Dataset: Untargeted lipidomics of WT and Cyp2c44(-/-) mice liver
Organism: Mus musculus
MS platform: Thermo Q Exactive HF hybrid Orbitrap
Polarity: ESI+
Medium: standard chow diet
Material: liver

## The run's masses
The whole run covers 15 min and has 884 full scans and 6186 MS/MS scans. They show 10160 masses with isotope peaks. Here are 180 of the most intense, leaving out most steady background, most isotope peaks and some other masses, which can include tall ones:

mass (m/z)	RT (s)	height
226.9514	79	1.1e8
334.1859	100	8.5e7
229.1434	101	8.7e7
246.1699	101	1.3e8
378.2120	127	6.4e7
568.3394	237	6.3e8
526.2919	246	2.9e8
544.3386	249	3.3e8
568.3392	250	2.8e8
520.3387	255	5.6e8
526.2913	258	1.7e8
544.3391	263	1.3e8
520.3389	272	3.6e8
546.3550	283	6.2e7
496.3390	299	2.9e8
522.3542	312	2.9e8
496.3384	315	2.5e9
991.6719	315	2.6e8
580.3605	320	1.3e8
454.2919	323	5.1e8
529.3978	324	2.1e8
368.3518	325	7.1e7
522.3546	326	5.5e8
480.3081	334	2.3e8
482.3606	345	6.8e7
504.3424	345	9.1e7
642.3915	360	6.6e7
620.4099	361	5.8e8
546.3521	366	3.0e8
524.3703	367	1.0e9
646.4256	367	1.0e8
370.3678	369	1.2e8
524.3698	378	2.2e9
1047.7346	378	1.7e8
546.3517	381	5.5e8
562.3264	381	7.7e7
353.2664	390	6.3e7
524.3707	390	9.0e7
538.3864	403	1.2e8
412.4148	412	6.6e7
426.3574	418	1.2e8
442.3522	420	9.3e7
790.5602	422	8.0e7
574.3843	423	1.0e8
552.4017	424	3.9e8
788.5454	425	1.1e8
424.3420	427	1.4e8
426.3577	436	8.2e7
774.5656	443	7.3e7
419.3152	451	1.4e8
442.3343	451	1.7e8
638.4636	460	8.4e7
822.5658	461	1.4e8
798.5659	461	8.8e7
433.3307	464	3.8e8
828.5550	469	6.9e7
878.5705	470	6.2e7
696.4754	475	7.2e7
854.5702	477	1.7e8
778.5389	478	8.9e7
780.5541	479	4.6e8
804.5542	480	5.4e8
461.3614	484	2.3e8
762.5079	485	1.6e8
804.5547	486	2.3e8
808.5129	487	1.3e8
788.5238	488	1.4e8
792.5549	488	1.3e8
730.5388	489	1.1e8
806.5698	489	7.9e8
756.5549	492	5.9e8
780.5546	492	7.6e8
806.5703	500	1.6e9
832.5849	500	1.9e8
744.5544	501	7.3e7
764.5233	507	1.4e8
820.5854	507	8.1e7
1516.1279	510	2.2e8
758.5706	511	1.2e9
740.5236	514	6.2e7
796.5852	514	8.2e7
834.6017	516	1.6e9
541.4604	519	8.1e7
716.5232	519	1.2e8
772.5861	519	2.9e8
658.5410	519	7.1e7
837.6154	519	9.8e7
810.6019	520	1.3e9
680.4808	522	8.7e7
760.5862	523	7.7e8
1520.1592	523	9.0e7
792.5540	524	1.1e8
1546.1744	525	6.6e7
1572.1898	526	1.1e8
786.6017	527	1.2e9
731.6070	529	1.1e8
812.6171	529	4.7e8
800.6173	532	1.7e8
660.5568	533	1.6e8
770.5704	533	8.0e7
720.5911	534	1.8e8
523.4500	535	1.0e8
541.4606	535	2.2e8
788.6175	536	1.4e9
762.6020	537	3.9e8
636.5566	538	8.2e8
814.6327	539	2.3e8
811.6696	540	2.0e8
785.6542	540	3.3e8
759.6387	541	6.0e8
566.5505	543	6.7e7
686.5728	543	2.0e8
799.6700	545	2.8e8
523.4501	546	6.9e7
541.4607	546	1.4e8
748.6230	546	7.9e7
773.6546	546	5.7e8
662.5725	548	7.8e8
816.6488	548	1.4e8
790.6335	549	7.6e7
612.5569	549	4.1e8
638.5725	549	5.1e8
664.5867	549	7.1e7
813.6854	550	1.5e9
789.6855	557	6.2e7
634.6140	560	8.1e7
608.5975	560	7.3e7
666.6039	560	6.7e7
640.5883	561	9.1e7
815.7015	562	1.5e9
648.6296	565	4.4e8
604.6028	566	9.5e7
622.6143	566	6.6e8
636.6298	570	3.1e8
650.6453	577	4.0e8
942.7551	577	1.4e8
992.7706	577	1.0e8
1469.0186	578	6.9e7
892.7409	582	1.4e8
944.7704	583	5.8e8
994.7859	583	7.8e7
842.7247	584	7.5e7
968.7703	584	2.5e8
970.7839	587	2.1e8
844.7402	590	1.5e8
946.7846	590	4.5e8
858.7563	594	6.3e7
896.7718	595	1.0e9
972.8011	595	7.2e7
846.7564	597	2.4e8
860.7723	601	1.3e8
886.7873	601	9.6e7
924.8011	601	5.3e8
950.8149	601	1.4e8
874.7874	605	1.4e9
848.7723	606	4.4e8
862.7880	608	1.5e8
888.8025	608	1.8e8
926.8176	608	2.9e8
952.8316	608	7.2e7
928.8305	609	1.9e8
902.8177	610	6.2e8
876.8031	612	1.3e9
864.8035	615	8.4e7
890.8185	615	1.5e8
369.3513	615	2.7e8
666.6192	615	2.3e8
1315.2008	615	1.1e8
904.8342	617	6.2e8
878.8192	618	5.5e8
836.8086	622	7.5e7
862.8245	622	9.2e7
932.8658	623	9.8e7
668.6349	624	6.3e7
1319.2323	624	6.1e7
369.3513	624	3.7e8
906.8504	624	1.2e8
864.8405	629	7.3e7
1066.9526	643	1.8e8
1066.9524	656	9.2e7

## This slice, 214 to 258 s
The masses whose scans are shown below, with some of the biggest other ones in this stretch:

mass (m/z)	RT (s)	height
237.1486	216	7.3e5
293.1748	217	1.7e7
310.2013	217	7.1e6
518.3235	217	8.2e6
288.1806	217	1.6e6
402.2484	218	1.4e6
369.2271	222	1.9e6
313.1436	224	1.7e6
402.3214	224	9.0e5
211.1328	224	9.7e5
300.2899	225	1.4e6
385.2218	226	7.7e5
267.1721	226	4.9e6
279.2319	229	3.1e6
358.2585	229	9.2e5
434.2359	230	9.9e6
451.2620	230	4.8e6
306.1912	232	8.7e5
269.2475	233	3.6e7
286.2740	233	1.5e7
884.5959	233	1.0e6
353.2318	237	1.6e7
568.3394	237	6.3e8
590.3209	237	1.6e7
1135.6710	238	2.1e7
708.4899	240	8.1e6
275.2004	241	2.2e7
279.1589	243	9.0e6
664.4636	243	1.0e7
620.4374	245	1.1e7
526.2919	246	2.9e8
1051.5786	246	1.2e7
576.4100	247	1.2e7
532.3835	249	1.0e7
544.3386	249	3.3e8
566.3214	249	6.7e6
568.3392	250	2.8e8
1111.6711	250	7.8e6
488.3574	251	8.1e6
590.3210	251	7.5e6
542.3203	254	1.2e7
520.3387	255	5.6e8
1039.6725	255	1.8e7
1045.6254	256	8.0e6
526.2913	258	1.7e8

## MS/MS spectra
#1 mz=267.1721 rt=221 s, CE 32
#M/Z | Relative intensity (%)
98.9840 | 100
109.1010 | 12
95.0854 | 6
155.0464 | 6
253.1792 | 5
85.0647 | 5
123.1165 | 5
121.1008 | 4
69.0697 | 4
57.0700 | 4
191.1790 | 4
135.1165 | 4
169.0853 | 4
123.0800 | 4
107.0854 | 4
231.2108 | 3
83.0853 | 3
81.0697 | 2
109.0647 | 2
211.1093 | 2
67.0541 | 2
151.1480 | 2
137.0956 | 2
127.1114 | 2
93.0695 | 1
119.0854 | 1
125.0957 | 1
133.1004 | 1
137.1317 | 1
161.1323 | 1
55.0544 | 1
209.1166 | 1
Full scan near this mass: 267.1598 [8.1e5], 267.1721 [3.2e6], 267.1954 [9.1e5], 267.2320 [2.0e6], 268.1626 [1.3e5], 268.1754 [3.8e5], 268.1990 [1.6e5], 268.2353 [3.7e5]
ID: [M+H]+ of C12H27O4P, probably Tributyl phosphate, CCCCOP(=O)(OCCCC)OCCCC. Likely class: Organic phosphoric acids and derivatives. The spectrum may be mixed.
Peak formulas, by exact mass:
57.0700: C4H9+ (piece *CCCC)
69.0697: C5H9+
85.0647: C5H9O+
95.0854: C7H11+
98.9840: H4O4P+
109.1010: C8H13+
155.0464: C4H12O4P+
Possible structures for C12H27O4P [M+H]+ (probability):
79% Tributyl phosphate, CCCCOP(=O)(OCCCC)OCCCC
21% none of these

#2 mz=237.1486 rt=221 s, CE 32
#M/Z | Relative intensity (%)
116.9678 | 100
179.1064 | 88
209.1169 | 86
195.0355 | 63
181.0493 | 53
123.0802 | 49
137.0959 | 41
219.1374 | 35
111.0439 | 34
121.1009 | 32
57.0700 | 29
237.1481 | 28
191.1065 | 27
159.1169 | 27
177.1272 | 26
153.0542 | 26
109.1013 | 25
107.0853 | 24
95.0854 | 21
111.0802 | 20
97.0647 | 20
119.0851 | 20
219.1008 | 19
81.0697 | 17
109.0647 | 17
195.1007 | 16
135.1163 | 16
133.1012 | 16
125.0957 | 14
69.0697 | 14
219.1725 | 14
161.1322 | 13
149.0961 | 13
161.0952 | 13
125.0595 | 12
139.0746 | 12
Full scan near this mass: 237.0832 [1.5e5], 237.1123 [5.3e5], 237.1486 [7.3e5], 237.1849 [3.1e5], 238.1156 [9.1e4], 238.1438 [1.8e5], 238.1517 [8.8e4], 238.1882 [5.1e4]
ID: Likely formula C14H20O3 ([M+H]+, ion C14H21O3+). The spectrum may be mixed.
Peak formulas, by exact mass:
57.0700: C4H9+
69.0697: C5H9+
81.0697: C6H9+
95.0854: C7H11+
97.0647: C6H9O+
107.0853: C8H11+
109.0647: C7H9O+
109.1013: C8H13+
111.0439: C6H7O2+
111.0802: C7H11O+
119.0851: C9H11+
125.0595: C7H9O2+
125.0957: C8H13O+
133.1012: C10H13+
135.1163: C10H15+
137.0959: C9H13O+
139.0746: C8H11O2+
149.0961: C10H13O+
153.0542: C8H9O3+
159.1169: C12H15+
161.0952: C11H13O+
161.1322: C12H17+
177.1272: C12H17O+
179.1064: C11H15O2+
191.1065: C12H15O2+
195.1007: C11H15O3+
209.1169: C12H17O3+
219.1374: C14H19O2+
237.1481: C14H21O3+ precursor
Possible structures for C14H20O3 [M+H]+ (probability):
11% CC(=O)C=C(C)C12OOC(C=C1C)CC2(C)C
89% none of these

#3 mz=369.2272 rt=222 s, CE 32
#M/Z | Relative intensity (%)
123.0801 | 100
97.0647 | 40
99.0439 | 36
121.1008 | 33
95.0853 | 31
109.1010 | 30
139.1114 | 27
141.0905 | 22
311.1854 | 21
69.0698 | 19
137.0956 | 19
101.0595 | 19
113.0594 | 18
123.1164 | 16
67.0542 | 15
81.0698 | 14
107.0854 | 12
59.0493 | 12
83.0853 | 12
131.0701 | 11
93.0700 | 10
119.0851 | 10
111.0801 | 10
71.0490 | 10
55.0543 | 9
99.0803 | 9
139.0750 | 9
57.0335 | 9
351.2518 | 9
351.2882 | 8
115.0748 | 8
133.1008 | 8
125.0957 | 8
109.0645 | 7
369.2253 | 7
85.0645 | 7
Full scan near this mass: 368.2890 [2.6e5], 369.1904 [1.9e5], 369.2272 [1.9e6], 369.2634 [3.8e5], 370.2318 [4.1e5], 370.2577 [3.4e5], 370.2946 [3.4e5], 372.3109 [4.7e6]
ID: Likely formula C20H32O6 ([M+H]+, ion C20H33O6+). A better scan would help confirm this.
Peak formulas, by exact mass:
55.0543: C4H7+
57.0335: C3H5O+
59.0493: C3H7O+
67.0542: C5H7+
69.0698: C5H9+
71.0490: C4H7O+
81.0698: C6H9+
83.0853: C6H11+
85.0645: C5H9O+
93.0700: C7H9+
95.0853: C7H11+
97.0647: C6H9O+
99.0439: C5H7O2+
99.0803: C6H11O+
101.0595: C5H9O2+
107.0854: C8H11+
109.0645: C7H9O+
109.1010: C8H13+
111.0801: C7H11O+
113.0594: C6H9O2+
115.0748: C6H11O2+
119.0851: C9H11+
125.0957: C8H13O+
131.0701: C6H11O3+
133.1008: C10H13+
137.0956: C9H13O+
139.0750: C8H11O2+
139.1114: C9H15O+
141.0905: C8H13O2+
311.1854: C17H27O5+
369.2253: C20H33O6+ precursor

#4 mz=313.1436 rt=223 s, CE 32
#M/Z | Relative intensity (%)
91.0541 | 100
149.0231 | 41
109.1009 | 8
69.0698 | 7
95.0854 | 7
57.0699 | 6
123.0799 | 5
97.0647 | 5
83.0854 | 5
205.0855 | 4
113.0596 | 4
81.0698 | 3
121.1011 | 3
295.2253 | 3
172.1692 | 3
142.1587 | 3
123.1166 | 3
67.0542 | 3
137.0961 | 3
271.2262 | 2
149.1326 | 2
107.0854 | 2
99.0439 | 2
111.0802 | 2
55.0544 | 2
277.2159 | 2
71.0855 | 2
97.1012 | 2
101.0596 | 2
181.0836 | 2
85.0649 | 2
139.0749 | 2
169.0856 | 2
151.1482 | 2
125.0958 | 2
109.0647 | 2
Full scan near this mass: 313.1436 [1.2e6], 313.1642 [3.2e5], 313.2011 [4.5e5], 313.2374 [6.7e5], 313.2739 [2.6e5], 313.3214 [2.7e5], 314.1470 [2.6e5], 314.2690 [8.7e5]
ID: Likely Benzyl butyl phthalate, CCCCOC(=O)c1ccccc1C(=O)OCc1ccccc1 or a close isomer (C19H20O4, [M+H]+). Likely class: Benzene and substituted derivatives. The spectrum may be mixed.
Peak formulas, by exact mass:
57.0699: C4H9+
69.0698: C5H9+
83.0854: C6H11+
91.0541: C7H7+
95.0854: C7H11+
97.0647: C6H9O+
109.1009: C8H13+
149.0231: C8H5O3+
205.0855: C12H13O3+

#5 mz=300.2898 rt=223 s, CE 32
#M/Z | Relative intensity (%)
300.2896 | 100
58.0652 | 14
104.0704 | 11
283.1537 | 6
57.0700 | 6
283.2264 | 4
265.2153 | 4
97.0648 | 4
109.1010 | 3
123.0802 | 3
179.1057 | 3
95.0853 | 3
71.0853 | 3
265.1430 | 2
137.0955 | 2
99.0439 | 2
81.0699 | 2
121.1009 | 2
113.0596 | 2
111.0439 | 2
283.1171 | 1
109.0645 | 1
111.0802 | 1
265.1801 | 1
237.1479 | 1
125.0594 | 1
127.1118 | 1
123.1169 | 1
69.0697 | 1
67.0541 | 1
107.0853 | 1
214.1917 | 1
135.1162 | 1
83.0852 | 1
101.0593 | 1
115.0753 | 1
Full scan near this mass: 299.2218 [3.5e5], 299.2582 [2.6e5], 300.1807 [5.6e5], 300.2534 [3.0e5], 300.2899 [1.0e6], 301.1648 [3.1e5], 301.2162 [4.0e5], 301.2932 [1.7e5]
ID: Likely formula C18H37NO2 ([M+H]+, ion C18H38NO2+). Likely class: Carboxylic acids and derivatives. The spectrum may be mixed.
Peak formulas, by exact mass:
57.0700: C4H9+
58.0652: C3H8N+
67.0541: C5H7+
69.0697: C5H9+
71.0853: C5H11+
81.0699: C6H9+
83.0852: C6H11+
95.0853: C7H11+
97.0648: C6H9O+
99.0439: C5H7O2+
101.0593: C5H9O2+
104.0704: C4H10NO2+
107.0853: C8H11+
109.0645: C7H9O+
109.1010: C8H13+
111.0802: C7H11O+
113.0596: C6H9O2+
115.0753: C6H11O2+
127.1118: C8H15O+
135.1162: C10H15+
137.0955: C9H13O+
300.2896: C18H38NO2+ precursor

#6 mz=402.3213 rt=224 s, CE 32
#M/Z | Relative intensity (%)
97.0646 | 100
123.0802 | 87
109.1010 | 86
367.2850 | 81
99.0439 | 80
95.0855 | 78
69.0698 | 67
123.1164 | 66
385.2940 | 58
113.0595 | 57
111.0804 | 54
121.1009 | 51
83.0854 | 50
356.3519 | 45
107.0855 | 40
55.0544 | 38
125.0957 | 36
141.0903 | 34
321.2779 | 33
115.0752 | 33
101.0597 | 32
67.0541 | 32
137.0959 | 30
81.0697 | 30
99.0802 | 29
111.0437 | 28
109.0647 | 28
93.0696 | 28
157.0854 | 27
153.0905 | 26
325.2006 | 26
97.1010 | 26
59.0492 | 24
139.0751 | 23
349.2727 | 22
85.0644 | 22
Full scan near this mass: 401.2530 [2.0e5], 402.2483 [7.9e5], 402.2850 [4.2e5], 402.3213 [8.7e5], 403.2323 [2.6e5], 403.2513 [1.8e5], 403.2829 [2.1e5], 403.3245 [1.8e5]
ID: Likely formula C22H40O5 ([M+NH4]+, ion C22H44NO5+). The spectrum may be mixed.
Peak formulas, by exact mass:
55.0544: C4H7+
59.0492: C3H7O+
67.0541: C5H7+
69.0698: C5H9+
81.0697: C6H9+
83.0854: C6H11+
85.0644: C5H9O+
93.0696: C7H9+
95.0855: C7H11+
97.0646: C6H9O+
97.1010: C7H13+
99.0439: C5H7O2+
99.0802: C6H11O+
101.0597: C5H9O2+
107.0855: C8H11+
109.0647: C7H9O+
109.1010: C8H13+
111.0437: C6H7O2+
111.0804: C7H11O+
113.0595: C6H9O2+
115.0752: C6H11O2+
125.0957: C8H13O+
137.0959: C9H13O+
139.0751: C8H11O2+
141.0903: C8H13O2+
153.0905: C9H13O2+
157.0854: C8H13O3+
321.2779: C21H37O2+
349.2727: C22H37O3+
367.2850: C22H39O4+
385.2940: C22H41O5+

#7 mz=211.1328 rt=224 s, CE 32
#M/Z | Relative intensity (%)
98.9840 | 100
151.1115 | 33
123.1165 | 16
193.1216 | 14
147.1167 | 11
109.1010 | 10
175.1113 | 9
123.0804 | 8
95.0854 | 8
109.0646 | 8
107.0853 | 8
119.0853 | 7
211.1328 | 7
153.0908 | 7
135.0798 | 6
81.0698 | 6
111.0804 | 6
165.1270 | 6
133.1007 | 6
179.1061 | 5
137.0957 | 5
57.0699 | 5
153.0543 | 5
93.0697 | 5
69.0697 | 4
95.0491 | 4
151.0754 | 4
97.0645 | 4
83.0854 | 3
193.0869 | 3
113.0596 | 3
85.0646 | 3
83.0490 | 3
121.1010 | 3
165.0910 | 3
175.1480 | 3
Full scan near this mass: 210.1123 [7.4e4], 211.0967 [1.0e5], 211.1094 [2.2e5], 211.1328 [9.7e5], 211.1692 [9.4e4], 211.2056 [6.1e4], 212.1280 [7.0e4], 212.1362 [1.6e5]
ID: Likely formula C12H18O3 ([M+H]+, ion C12H19O3+). Some main peaks are unassigned, so the spectrum may be mixed.

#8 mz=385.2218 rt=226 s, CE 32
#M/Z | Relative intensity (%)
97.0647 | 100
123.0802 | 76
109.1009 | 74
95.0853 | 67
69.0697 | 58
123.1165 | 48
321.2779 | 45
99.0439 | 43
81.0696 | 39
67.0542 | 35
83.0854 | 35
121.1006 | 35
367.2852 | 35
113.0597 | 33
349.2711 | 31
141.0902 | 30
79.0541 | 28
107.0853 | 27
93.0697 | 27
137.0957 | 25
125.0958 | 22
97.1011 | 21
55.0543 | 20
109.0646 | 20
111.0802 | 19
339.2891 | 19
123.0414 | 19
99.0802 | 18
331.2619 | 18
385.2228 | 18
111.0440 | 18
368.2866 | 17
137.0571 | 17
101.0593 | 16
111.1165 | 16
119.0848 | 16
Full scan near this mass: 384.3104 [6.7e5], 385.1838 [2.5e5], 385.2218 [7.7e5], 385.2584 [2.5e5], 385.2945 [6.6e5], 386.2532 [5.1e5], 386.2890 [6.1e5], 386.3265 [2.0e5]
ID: Tentative composition C20H33O7+. Another ion of the same compound would help confirm this. The spectrum may be mixed.
Peak formulas, by exact mass:
55.0543: C4H7+
67.0542: C5H7+
69.0697: C5H9+
79.0541: C6H7+
81.0696: C6H9+
83.0854: C6H11+
93.0697: C7H9+
95.0853: C7H11+
97.0647: C6H9O+
97.1011: C7H13+
99.0439: C5H7O2+
99.0802: C6H11O+
101.0593: C5H9O2+
107.0853: C8H11+
109.0646: C7H9O+
109.1009: C8H13+
111.0440: C6H7O2+
111.0802: C7H11O+
111.1165: C8H15+
113.0597: C6H9O2+
119.0848: C9H11+
125.0958: C8H13O+
137.0957: C9H13O+
141.0902: C8H13O2+
385.2228: C20H33O7+ precursor

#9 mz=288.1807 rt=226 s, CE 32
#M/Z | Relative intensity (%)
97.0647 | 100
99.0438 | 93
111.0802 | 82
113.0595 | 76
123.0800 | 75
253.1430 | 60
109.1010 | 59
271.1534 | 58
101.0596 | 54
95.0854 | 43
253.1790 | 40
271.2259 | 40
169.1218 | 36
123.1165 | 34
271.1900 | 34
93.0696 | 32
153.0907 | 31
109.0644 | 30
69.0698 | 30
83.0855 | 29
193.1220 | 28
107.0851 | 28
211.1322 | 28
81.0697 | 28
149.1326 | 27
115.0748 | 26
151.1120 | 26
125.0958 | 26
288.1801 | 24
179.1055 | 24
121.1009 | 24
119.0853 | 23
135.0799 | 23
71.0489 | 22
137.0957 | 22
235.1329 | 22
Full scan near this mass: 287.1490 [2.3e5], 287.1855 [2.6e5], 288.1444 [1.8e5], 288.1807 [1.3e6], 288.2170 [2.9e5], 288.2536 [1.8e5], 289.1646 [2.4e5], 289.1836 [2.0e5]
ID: Likely formula C14H22O5 ([M+NH4]+, ion C14H26NO5+).
Peak formulas, by exact mass:
69.0698: C5H9+
71.0489: C4H7O+
81.0697: C6H9+
83.0855: C6H11+
93.0696: C7H9+
95.0854: C7H11+
97.0647: C6H9O+
99.0438: C5H7O2+
101.0596: C5H9O2+
107.0851: C8H11+
109.0644: C7H9O+
109.1010: C8H13+
111.0802: C7H11O+
113.0595: C6H9O2+
115.0748: C6H11O2+
119.0853: C9H11+
125.0958: C8H13O+
135.0799: C9H11O+
137.0957: C9H13O+
149.1326: C11H17+
151.1120: C10H15O+
153.0907: C9H13O2+
169.1218: C10H17O2+
179.1055: C11H15O2+
193.1220: C12H17O2+
211.1322: C12H19O3+
235.1329: C14H19O3+
253.1430: C14H21O4+
271.1534: C14H23O5+
288.1801: C14H26NO5+ precursor

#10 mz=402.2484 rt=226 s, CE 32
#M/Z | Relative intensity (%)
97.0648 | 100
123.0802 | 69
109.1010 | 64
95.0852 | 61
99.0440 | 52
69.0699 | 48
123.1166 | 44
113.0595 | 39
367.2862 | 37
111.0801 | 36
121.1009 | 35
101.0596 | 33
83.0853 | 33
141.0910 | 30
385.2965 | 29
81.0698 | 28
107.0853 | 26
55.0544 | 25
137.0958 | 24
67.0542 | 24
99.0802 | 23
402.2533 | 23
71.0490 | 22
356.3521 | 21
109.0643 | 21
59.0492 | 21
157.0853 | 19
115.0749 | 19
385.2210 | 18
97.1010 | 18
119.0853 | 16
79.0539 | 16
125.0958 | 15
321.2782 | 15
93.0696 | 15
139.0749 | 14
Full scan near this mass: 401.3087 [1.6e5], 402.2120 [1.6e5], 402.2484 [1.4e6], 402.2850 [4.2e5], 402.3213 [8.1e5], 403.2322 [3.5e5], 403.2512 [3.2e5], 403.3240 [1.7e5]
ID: Tentative composition C20H36NO7+. The spectrum may be mixed.
Peak formulas, by exact mass:
55.0544: C4H7+
59.0492: C3H7O+
67.0542: C5H7+
69.0699: C5H9+
71.0490: C4H7O+
79.0539: C6H7+
81.0698: C6H9+
83.0853: C6H11+
93.0696: C7H9+
95.0852: C7H11+
97.0648: C6H9O+
97.1010: C7H13+
99.0440: C5H7O2+
99.0802: C6H11O+
101.0596: C5H9O2+
107.0853: C8H11+
109.0643: C7H9O+
109.1010: C8H13+
111.0801: C7H11O+
113.0595: C6H9O2+
115.0749: C6H11O2+
119.0853: C9H11+
125.0958: C8H13O+
137.0958: C9H13O+
139.0749: C8H11O2+
141.0910: C8H13O2+
157.0853: C8H13O3+
385.2210: C20H33O7+

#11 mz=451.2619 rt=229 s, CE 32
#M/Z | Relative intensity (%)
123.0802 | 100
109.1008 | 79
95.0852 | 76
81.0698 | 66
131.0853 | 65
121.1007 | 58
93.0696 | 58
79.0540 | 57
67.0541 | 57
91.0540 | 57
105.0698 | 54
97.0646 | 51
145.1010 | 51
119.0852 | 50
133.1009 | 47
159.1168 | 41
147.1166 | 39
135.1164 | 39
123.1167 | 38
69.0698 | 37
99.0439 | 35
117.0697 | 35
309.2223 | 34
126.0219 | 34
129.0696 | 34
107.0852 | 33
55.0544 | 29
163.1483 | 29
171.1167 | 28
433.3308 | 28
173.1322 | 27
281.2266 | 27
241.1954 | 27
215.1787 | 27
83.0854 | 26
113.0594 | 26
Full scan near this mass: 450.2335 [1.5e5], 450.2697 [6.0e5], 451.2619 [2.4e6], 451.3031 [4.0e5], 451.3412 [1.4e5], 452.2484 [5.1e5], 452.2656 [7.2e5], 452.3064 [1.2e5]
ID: Formula candidates: C32H35O2+, score 0.26. Fragments with one fitting formula: 173.1322 C13H17+, 171.1167 C13H15+, 163.1483 C12H19+, 159.1168 C12H15+, 147.1166 C11H15+, 145.1010 C11H13+, 135.1164 C10H15+, 133.1009 C10H13+, 131.0853 C10H11+, 129.0696 C10H9+, 119.0852 C9H11+, 117.0697 C9H9+, 109.1008 C8H13+, 107.0852 C8H11+, 105.0698 C8H9+, 95.0852 C7H11+, 93.0696 C7H9+, 91.0540 C7H7+, 83.0854 C6H11+, 81.0698 C6H9+, 79.0540 C6H7+, 69.0698 C5H9+, 67.0541 C5H7+, 55.0544 C4H7+. Often a marker: 91.0540 (benzyl or tropylium); isomers are possible.

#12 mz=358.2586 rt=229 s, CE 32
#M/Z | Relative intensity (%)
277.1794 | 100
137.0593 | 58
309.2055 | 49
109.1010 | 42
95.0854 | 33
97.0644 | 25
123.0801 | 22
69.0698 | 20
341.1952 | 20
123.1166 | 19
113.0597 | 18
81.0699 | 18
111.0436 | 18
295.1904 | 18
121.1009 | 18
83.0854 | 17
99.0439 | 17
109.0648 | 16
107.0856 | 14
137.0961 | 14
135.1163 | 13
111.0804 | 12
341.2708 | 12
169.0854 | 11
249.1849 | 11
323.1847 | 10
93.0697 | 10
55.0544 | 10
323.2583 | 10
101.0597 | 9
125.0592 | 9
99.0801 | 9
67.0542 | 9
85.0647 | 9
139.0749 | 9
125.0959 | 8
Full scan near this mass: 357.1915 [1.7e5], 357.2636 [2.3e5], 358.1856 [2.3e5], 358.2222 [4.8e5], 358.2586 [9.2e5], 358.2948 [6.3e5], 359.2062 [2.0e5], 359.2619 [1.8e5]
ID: Likely formula C19H32O5 ([M+NH4]+, ion C19H36NO5+). The spectrum may be mixed.
Peak formulas, by exact mass:
55.0544: C4H7+
67.0542: C5H7+
69.0698: C5H9+
81.0699: C6H9+
83.0854: C6H11+
85.0647: C5H9O+
93.0697: C7H9+
95.0854: C7H11+
97.0644: C6H9O+
99.0439: C5H7O2+
99.0801: C6H11O+
101.0597: C5H9O2+
107.0856: C8H11+
109.0648: C7H9O+
109.1010: C8H13+
111.0436: C6H7O2+
111.0804: C7H11O+
113.0597: C6H9O2+
125.0592: C7H9O2+
125.0959: C8H13O+
135.1163: C10H15+
137.0593: C8H9O2+
137.0961: C9H13O+
139.0749: C8H11O2+
169.0854: C9H13O3+
249.1849: C16H25O2+
277.1794: C17H25O3+
295.1904: C17H27O4+
309.2055: C18H29O4+
Possible structures for C19H32O5 [M+NH4]+ (probability):
36% COC(=O)CCCCCCCCCCC1(OC)OC(=O)C(C)=C1C
64% none of these

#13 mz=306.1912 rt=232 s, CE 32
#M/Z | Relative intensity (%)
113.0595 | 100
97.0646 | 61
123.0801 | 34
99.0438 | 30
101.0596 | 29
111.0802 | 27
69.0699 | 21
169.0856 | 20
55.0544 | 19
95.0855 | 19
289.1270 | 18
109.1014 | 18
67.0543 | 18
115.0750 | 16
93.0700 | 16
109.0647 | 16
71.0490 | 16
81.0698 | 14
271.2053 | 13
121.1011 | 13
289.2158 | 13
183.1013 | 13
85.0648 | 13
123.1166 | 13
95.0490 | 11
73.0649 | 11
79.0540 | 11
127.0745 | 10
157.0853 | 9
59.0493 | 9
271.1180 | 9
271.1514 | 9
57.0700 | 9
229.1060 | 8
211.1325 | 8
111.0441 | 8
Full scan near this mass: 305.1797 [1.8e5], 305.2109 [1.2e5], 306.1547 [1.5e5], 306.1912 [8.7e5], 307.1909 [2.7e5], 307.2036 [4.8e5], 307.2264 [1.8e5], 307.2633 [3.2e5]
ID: Likely formula C14H24O6 ([M+NH4]+, ion C14H28NO6+).
Peak formulas, by exact mass:
55.0544: C4H7+
57.0700: C4H9+
59.0493: C3H7O+
67.0543: C5H7+
69.0699: C5H9+
71.0490: C4H7O+
73.0649: C4H9O+
79.0540: C6H7+
81.0698: C6H9+
85.0648: C5H9O+
93.0700: C7H9+
95.0490: C6H7O+
95.0855: C7H11+
97.0646: C6H9O+
99.0438: C5H7O2+
101.0596: C5H9O2+
109.0647: C7H9O+
109.1014: C8H13+
111.0441: C6H7O2+
111.0802: C7H11O+
113.0595: C6H9O2+
115.0750: C6H11O2+
127.0745: C7H11O2+
157.0853: C8H13O3+
211.1325: C12H19O3+
229.1060: C11H17O5+

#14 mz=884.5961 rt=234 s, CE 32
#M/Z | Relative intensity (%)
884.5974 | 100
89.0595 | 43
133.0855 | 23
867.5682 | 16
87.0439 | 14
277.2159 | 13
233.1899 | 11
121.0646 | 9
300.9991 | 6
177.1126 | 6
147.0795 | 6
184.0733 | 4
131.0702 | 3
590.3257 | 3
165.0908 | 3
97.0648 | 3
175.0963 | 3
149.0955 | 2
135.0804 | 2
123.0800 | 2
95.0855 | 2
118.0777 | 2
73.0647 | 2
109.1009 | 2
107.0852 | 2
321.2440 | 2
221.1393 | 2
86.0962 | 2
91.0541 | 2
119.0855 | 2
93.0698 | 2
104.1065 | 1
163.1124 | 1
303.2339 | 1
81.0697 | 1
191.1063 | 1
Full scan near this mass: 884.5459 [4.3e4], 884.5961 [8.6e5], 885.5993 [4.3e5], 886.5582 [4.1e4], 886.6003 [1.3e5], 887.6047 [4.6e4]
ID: Tentatively CC(C)(C)CC(C)(C)c1ccc(OCCOCCOCCOCCOCCOCCOCCOCCOCCOCCOCCOCCOCCOCCOCCO)cc1 (C44H82O16, [M+NH4]+).
Peak formulas, by exact mass:
73.0647: C4H9O+
87.0439: C4H7O2+
89.0595: C4H9O2+
95.0855: C7H11+
97.0648: C6H9O+
121.0646: C8H9O+
131.0702: C6H11O3+
133.0855: C6H13O3+
135.0804: C9H11O+
147.0795: C10H11O+
149.0955: C10H13O+
165.0908: C10H13O2+
175.0963: C8H15O4+
177.1126: C8H17O4+
233.1899: C16H25O+
277.2159: C18H29O2+
867.5682: C44H83O16+
884.5974: C44H86NO16+ precursor
Possible structures for C44H82O16 [M+NH4]+ (probability):
54% CC(C)(C)CC(C)(C)c1ccc(OCCOCCOCCOCCOCCOCCOCCOCCOCCOCCOCCOCCOCCOCCOCCO)cc1
46% none of these

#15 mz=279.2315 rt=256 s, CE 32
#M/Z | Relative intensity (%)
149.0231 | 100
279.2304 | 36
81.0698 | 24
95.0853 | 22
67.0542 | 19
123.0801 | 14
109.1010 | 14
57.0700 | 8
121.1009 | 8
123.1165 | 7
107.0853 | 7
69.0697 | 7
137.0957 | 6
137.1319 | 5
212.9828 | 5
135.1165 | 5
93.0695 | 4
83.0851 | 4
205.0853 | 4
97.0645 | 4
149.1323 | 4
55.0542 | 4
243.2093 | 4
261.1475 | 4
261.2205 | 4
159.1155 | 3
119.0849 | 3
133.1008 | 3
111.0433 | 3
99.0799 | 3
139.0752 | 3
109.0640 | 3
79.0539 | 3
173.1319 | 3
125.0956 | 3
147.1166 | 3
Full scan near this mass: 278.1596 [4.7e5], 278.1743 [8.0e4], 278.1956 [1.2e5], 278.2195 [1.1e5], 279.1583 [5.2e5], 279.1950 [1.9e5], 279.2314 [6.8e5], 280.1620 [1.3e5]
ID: Composition C18H31O2+; not identified further. The spectrum may be mixed.

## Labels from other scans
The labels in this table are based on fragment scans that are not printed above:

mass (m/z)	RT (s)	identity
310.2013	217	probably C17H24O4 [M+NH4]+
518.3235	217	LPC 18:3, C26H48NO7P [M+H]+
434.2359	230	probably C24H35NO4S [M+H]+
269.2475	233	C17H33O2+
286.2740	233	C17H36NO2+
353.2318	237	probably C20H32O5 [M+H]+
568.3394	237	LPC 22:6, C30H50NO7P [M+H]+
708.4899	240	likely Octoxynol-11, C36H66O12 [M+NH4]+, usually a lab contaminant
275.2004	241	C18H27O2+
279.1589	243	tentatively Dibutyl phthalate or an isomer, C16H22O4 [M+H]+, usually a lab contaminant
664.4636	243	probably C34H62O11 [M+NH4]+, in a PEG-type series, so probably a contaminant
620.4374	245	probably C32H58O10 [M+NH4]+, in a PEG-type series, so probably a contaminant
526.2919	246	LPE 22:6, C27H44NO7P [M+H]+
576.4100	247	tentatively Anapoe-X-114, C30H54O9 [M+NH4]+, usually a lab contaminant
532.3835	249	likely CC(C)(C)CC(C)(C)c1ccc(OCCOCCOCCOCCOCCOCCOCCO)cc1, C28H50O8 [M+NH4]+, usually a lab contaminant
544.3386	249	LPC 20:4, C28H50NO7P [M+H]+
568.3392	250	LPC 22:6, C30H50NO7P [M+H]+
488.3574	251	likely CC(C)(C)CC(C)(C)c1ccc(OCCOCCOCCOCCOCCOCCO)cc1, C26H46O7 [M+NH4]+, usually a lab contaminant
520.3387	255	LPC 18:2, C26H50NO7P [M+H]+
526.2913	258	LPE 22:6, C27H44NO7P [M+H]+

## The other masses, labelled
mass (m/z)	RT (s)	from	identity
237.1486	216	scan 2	probably C14H20O3 [M+H]+ (the spectrum may be mixed)
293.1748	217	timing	probably [M+H]+ of the molecule that gives 310.2013 (C17H24O4)
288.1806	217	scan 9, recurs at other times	probably C14H22O5 [M+NH4]+ (perhaps background, or a peak's tail)
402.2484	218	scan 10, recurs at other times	tentatively C20H36NO7+ (the spectrum may be mixed) (perhaps background, or a peak's tail)
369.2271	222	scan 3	probably C20H32O6 [M+H]+
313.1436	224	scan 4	likely Benzyl butyl phthalate or an isomer, C19H20O4 [M+H]+ (the spectrum may be mixed), usually a lab contaminant
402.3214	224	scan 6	probably C22H40O5 [M+NH4]+ (the spectrum may be mixed)
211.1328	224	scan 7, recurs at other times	probably C12H18O3 [M+H]+ (the spectrum may be mixed) (perhaps background, or a peak's tail)
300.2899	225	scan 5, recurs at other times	probably C18H37NO2 [M+H]+ (the spectrum may be mixed) (perhaps background, or a peak's tail)
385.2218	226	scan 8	tentatively C20H33O7+ (the spectrum may be mixed)
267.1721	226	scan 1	likely Tributyl phosphate, C12H27O4P [M+H]+ (the spectrum may be mixed), usually a lab contaminant
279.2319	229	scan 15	probably C18H31O2+ (the spectrum may be mixed)
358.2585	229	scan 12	probably C19H32O5 [M+NH4]+ (the spectrum may be mixed)
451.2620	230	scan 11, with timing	probably [M+NH4]+ of the molecule that gives 434.2359 (C24H35NO4S)
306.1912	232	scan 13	probably C14H24O6 [M+NH4]+
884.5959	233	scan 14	tentatively CC(C)(C)CC(C)(C)c1ccc(OCCOCCOCCOCCOCCOCCOCCOCCOCCOCCOCCOCCOCCOCCOCCO)cc1, C44H82O16 [M+NH4]+, usually a lab contaminant
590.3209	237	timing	probably [M+Na]+ of the molecule that gives 568.3394 (LPC 22:6)
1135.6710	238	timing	probably [2M+H]+ of the molecule that gives 568.3394 (LPC 22:6)
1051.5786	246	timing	probably [2M+H]+ of the molecule that gives 526.2919 (LPE 22:6)
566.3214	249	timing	probably [M+Na]+ of the molecule that gives 544.3386 (LPC 20:4)
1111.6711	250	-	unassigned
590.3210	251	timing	probably [M+Na]+ of the molecule that gives 568.3392 (LPC 22:6)
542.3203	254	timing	probably [M+Na]+ of the molecule that gives 520.3387 (LPC 18:2)
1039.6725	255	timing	probably [2M+H]+ of the molecule that gives 520.3387 (LPC 18:2)
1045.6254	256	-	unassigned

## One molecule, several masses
- At 217 s, 2 masses probably come from one molecule, C17H24O4: 310.2013 [M+NH4]+ and 293.1748 [M+H]+.
- At 230 s, 2 masses probably come from one molecule, C24H35NO4S: 434.2359 [M+H]+ and 451.2620 [M+NH4]+.
- At 237 s, 3 masses probably come from one molecule, LPC 22:6 (C30H50NO7P): 568.3394 [M+H]+, 590.3209 [M+Na]+ and 1135.6710 [2M+H]+.
- At 246 s, 2 masses probably come from one molecule, LPE 22:6 (C27H44NO7P): 526.2919 [M+H]+ and 1051.5786 [2M+H]+.
- At 249 s, 2 masses probably come from one molecule, LPC 20:4 (C28H50NO7P): 544.3386 [M+H]+ and 566.3214 [M+Na]+.
- At 250 s, 2 masses probably come from one molecule, LPC 22:6 (C30H50NO7P): 568.3392 [M+H]+ and 590.3210 [M+Na]+.
- At 255 s, 3 masses probably come from one molecule, LPC 18:2 (C26H50NO7P): 520.3387 [M+H]+, 542.3203 [M+Na]+ and 1039.6725 [2M+H]+.